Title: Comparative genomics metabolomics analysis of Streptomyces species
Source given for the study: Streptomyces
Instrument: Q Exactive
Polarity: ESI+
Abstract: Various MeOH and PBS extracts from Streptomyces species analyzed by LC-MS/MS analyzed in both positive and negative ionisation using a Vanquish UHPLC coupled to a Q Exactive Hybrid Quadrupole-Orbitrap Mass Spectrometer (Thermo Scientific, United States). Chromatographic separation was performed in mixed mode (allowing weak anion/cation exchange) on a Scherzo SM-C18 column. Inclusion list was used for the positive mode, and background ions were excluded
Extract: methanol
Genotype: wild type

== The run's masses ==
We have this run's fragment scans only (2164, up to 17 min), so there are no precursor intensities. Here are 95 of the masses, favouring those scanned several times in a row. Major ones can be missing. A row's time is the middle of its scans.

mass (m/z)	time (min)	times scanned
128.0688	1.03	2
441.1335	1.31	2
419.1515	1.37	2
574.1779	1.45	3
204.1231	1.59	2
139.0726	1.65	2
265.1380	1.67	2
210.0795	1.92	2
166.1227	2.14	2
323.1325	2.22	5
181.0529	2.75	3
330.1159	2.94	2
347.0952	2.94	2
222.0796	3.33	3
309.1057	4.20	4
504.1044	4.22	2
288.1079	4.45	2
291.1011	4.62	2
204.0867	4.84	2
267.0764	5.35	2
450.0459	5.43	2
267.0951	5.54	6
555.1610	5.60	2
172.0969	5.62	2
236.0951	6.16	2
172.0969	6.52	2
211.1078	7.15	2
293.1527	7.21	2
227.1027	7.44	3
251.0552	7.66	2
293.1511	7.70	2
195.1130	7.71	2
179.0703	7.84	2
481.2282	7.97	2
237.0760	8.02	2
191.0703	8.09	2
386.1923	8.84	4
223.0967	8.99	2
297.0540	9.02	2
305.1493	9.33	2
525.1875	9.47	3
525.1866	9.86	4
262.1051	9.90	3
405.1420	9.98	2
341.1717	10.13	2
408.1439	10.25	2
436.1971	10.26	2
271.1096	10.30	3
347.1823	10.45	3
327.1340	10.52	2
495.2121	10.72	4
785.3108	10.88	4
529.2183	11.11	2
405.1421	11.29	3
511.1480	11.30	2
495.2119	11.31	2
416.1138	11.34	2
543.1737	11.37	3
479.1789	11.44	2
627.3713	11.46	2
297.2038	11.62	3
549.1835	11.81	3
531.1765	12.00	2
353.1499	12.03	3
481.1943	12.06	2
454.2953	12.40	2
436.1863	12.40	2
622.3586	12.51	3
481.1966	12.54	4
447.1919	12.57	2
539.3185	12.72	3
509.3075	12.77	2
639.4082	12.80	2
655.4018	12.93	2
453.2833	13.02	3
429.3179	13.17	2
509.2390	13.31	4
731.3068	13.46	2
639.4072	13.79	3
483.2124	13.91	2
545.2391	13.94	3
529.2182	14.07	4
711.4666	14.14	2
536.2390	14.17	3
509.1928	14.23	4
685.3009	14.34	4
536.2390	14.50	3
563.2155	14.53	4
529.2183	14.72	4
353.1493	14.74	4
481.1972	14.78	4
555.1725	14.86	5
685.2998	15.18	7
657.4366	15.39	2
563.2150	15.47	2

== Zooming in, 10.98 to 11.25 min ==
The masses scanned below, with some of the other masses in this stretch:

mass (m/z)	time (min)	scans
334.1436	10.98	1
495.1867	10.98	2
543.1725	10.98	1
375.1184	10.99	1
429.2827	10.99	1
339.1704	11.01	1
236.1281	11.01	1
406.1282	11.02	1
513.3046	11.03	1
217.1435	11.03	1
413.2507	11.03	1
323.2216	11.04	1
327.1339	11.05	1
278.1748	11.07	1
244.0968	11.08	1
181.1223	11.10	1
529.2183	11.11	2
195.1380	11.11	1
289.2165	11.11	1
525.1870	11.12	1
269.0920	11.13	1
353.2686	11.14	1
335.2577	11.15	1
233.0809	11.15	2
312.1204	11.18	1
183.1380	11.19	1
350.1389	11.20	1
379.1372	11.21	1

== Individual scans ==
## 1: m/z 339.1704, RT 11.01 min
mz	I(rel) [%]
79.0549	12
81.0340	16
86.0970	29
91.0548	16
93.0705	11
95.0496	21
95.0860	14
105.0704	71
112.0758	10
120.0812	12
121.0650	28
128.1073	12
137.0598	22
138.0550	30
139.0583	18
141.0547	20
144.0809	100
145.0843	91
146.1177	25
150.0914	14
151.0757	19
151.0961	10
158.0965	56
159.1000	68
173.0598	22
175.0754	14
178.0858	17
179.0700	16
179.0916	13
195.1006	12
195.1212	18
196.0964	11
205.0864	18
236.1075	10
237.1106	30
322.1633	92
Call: Tentative composition C20H23N2O3+. Another ion of the same compound would help confirm this.

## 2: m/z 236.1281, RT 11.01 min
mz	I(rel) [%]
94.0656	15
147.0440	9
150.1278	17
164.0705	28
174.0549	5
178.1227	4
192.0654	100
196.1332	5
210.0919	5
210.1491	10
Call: Losses from the precursor: C3H2O3 to 150.1278. Ion C13H18NO3+, likely [M+H]+ of C13H17NO3; structure open.

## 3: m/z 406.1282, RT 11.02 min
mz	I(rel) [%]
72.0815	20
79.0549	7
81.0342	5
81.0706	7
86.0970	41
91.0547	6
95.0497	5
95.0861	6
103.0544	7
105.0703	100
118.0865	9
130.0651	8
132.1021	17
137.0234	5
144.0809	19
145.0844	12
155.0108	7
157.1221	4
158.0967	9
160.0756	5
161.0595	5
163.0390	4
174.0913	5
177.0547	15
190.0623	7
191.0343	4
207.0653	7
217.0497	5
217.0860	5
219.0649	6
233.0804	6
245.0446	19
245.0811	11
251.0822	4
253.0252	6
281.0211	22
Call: By mass alone: 158.0967 C11H12N+, 144.0809 C10H10N+, 132.1021 C6H14NO2+, 105.0703 C8H9+, 86.0970 C5H12N+. Formula candidates: C15H24N3O8S+ 0.27.

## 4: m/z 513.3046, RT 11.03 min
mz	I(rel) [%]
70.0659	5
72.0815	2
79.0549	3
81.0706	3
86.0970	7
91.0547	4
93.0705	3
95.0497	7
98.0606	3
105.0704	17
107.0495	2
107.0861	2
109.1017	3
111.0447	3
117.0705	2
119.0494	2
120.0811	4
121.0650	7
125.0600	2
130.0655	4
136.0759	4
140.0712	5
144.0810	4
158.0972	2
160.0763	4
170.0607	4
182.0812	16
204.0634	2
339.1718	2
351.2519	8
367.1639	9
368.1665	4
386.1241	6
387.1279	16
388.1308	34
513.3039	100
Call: Losses from the precursor: C6H10O5 to 351.2519. By mass alone: 140.0712 C7H10NO2+, 121.0650 C8H9O+, 105.0704 C8H9+, 95.0497 C6H7O+, 86.0970 C5H12N+.

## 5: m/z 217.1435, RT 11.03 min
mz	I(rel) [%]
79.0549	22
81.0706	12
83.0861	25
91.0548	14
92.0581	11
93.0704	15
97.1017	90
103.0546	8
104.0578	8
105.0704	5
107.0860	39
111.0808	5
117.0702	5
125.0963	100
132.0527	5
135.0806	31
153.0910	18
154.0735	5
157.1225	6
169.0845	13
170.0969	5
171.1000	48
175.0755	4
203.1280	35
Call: Tentatively Dimethyl azelate, COC(=O)CCCCCCCC(=O)OC (C11H20O4, [M+H]+). Likely class: Fatty Acyls.
Candidates for C11H20O4 [M+H]+, with the chance of each:
  0.70 Dimethyl azelate, COC(=O)CCCCCCCC(=O)OC
  0.04 10-Methoxy-10-oxodecanoic acid, COC(=O)CCCCCCCCC(=O)O
  0.26 other

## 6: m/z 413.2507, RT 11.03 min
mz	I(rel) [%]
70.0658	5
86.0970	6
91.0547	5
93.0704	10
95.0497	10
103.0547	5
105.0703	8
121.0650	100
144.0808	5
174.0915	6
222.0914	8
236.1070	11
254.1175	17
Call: By mass alone: 121.0650 C8H9O+, 105.0703 C8H9+, 95.0497 C6H7O+, 93.0704 C7H9+, 86.0970 C5H12N+.

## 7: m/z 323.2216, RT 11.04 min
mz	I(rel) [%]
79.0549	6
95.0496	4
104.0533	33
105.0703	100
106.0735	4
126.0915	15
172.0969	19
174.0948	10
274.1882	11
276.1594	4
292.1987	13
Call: Composition C19H31O4+; not identified further. This scan alone may not settle the call.

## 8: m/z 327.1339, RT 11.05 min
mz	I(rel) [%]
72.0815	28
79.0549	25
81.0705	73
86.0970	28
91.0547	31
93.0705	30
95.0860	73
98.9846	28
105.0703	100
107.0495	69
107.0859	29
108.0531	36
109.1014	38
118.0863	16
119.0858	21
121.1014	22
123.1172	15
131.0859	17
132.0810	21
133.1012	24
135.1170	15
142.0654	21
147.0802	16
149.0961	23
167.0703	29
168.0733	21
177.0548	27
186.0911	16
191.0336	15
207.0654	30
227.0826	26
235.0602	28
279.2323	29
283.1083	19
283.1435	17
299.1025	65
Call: Losses from the precursor: C2H4 to 299.1025. By mass alone: 109.1014 C8H13+, 107.0495 C7H7O+, 105.0703 C8H9+, 95.0860 C7H11+, 81.0705 C6H9+. Formula candidates: C18H19N2O4+ 0.80. The first would be C18H18N2O4 as [M+H]+.

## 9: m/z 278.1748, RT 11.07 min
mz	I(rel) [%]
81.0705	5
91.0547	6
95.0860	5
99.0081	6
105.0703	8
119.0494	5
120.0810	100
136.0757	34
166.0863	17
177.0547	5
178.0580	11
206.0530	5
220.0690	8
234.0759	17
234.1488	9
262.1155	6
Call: Ion C16H24NO3+, likely [M+H]+ of C16H23NO3; structure open. Likely class: Carboxylic acids and derivatives.
Candidates for C16H23NO3 [M+H]+, with the chance of each:
  0.13 Phe-C7:0, CCCCCCC(=O)NC(Cc1ccccc1)C(=O)O
  0.87 other

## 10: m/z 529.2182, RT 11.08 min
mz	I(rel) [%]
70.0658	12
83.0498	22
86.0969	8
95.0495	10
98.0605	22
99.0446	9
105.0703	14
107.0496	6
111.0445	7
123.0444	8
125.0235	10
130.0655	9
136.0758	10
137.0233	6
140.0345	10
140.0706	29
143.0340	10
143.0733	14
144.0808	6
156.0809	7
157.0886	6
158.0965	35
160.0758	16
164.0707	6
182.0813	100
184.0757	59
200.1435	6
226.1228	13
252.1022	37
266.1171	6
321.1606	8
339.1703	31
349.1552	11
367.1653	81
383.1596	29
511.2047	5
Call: Losses from the precursor: C6H10O5 to 367.1653, C6H12O6 to 349.1552. By mass alone: 160.0758 C10H10NO+, 158.0965 C11H12N+, 140.0706 C7H10NO2+, 98.0605 C5H8NO+, 83.0498 C5H7O+. Formula candidates: C27H33N2O9+ 0.80. The first would be C27H32N2O9 as [M+H]+.

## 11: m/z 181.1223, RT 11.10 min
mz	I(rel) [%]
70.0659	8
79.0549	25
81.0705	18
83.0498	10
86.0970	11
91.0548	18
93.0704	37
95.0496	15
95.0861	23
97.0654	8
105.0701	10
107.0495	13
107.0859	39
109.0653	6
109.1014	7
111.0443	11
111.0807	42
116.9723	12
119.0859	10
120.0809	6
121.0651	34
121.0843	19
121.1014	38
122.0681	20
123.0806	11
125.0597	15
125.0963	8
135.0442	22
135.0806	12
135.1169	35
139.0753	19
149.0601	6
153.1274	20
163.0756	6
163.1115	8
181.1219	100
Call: Losses from the precursor: CO to 153.1274, C3H6 to 139.0753, CH2O2 to 135.1169, C2H4O2 to 121.1014. By mass alone: 135.1169 C10H15+, 121.1014 C9H13+, 111.0807 C7H11O+, 107.0859 C8H11+, 93.0704 C7H9+.

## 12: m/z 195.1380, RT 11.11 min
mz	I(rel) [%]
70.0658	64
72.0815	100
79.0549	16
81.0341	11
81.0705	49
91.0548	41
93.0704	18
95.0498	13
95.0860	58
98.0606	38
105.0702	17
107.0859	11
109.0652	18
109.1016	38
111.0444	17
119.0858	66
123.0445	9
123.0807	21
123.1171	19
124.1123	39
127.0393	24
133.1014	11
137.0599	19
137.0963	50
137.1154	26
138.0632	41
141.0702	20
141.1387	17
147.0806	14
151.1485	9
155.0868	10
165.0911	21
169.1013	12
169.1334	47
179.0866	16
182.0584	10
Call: By mass alone: 137.0963 C9H13O+, 119.0858 C9H11+, 95.0860 C7H11+, 91.0548 C7H7+, 81.0705 C6H9+.

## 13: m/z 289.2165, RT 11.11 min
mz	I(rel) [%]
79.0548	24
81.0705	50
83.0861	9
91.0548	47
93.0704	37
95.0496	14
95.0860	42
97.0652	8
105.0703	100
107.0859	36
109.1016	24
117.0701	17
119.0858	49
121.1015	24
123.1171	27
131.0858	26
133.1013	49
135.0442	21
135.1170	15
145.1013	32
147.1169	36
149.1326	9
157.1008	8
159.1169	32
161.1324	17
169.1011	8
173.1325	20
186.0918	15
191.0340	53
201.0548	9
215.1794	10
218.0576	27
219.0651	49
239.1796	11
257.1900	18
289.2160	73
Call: Composition C19H29O2+; not identified further.

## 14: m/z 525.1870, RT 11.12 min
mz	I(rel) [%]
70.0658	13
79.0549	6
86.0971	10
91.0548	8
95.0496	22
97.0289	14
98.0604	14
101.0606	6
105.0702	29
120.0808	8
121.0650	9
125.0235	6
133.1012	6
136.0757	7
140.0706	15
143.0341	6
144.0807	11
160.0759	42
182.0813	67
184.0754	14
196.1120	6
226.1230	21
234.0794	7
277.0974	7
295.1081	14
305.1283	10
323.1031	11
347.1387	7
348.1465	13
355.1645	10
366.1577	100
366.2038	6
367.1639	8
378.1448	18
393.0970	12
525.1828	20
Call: By mass alone: 140.0706 C7H10NO2+, 105.0702 C8H9+, 98.0604 C5H8NO+, 97.0289 C5H5O2+, 95.0496 C6H7O+.

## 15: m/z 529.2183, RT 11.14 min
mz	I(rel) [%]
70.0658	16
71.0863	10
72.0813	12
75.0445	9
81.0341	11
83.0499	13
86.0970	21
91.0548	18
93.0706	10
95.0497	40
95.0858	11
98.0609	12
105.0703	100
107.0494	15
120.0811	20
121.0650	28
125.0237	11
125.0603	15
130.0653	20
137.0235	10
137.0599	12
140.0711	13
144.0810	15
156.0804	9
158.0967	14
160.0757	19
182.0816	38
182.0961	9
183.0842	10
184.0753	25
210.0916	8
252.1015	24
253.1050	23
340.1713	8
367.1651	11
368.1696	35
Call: By mass alone: 130.0653 C9H8N+, 121.0650 C8H9O+, 105.0703 C8H9+, 95.0497 C6H7O+, 86.0970 C5H12N+.

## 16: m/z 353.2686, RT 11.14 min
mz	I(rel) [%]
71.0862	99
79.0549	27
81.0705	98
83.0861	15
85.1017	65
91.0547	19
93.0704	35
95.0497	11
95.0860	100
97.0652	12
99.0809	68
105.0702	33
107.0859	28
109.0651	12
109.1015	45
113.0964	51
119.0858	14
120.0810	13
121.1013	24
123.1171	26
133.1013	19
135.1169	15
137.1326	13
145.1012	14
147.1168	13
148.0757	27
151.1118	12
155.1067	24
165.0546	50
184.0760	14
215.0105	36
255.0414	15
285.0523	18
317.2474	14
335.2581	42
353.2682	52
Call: Losses from the precursor: H2O to 335.2581, 2 H2O to 317.2474. By mass alone: 113.0964 C7H13O+, 99.0809 C6H11O+, 95.0860 C7H11+, 85.1017 C6H13+, 81.0705 C6H9+.

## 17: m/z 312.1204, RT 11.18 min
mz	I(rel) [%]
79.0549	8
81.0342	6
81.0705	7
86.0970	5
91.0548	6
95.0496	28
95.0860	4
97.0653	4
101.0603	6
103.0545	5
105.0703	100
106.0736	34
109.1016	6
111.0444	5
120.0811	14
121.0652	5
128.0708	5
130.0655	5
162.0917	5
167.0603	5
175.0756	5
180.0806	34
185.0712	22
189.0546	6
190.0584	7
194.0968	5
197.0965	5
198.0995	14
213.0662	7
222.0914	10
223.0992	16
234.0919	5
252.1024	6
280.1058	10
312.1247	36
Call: Tentative composition C16H19NNaO4+. Another ion of the same compound would help confirm this.

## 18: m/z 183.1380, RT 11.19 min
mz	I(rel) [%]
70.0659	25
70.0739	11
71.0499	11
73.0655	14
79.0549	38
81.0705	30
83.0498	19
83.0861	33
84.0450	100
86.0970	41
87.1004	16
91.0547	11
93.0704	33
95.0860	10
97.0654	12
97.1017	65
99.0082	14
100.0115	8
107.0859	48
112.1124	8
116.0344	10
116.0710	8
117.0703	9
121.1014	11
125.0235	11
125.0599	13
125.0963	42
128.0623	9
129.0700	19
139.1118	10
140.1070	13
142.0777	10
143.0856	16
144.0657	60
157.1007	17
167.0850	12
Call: By mass alone: 125.0963 C8H13O+, 107.0859 C8H11+, 97.1017 C7H13+, 83.0861 C6H11+, 79.0549 C6H7+.

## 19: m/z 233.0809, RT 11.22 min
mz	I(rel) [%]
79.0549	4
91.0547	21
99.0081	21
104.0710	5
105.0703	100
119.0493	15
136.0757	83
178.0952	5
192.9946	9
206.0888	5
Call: Composition C13H13O4+; not identified further. This scan alone may not settle the call.
Candidates for C13H14O5 [M+H-H2O]+, with the chance of each:
  0.26 Citrinin, CC1=C2C(=COC(C)C2C)C(=O)C(C(=O)O)=C1O
  0.74 other

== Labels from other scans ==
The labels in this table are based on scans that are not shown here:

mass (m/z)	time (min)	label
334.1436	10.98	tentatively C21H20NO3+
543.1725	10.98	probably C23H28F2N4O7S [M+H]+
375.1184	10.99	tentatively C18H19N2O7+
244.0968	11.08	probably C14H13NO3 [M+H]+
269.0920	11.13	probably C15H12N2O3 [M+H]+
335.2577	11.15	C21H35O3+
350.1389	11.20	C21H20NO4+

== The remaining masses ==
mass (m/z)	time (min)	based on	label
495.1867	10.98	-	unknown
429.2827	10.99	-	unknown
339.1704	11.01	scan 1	tentatively C20H23N2O3+
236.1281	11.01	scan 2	probably C13H17NO3 [M+H]+
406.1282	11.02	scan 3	unknown
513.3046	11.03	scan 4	unknown
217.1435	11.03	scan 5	tentatively Dimethyl azelate, C11H20O4 [M+H]+
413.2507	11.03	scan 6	unknown
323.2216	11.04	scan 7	probably C19H31O4+
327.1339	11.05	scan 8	unknown
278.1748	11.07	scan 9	probably C16H23NO3 [M+H]+
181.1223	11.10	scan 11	unknown
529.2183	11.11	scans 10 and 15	unknown
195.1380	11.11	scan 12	unknown
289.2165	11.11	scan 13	C19H29O2+
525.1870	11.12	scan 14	unknown
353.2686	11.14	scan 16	unknown
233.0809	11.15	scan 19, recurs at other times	probably C13H13O4+ (perhaps background, or a peak's tail)
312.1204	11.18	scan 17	tentatively C16H19NNaO4+
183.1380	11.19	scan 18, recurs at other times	unknown (perhaps background, or a peak's tail)
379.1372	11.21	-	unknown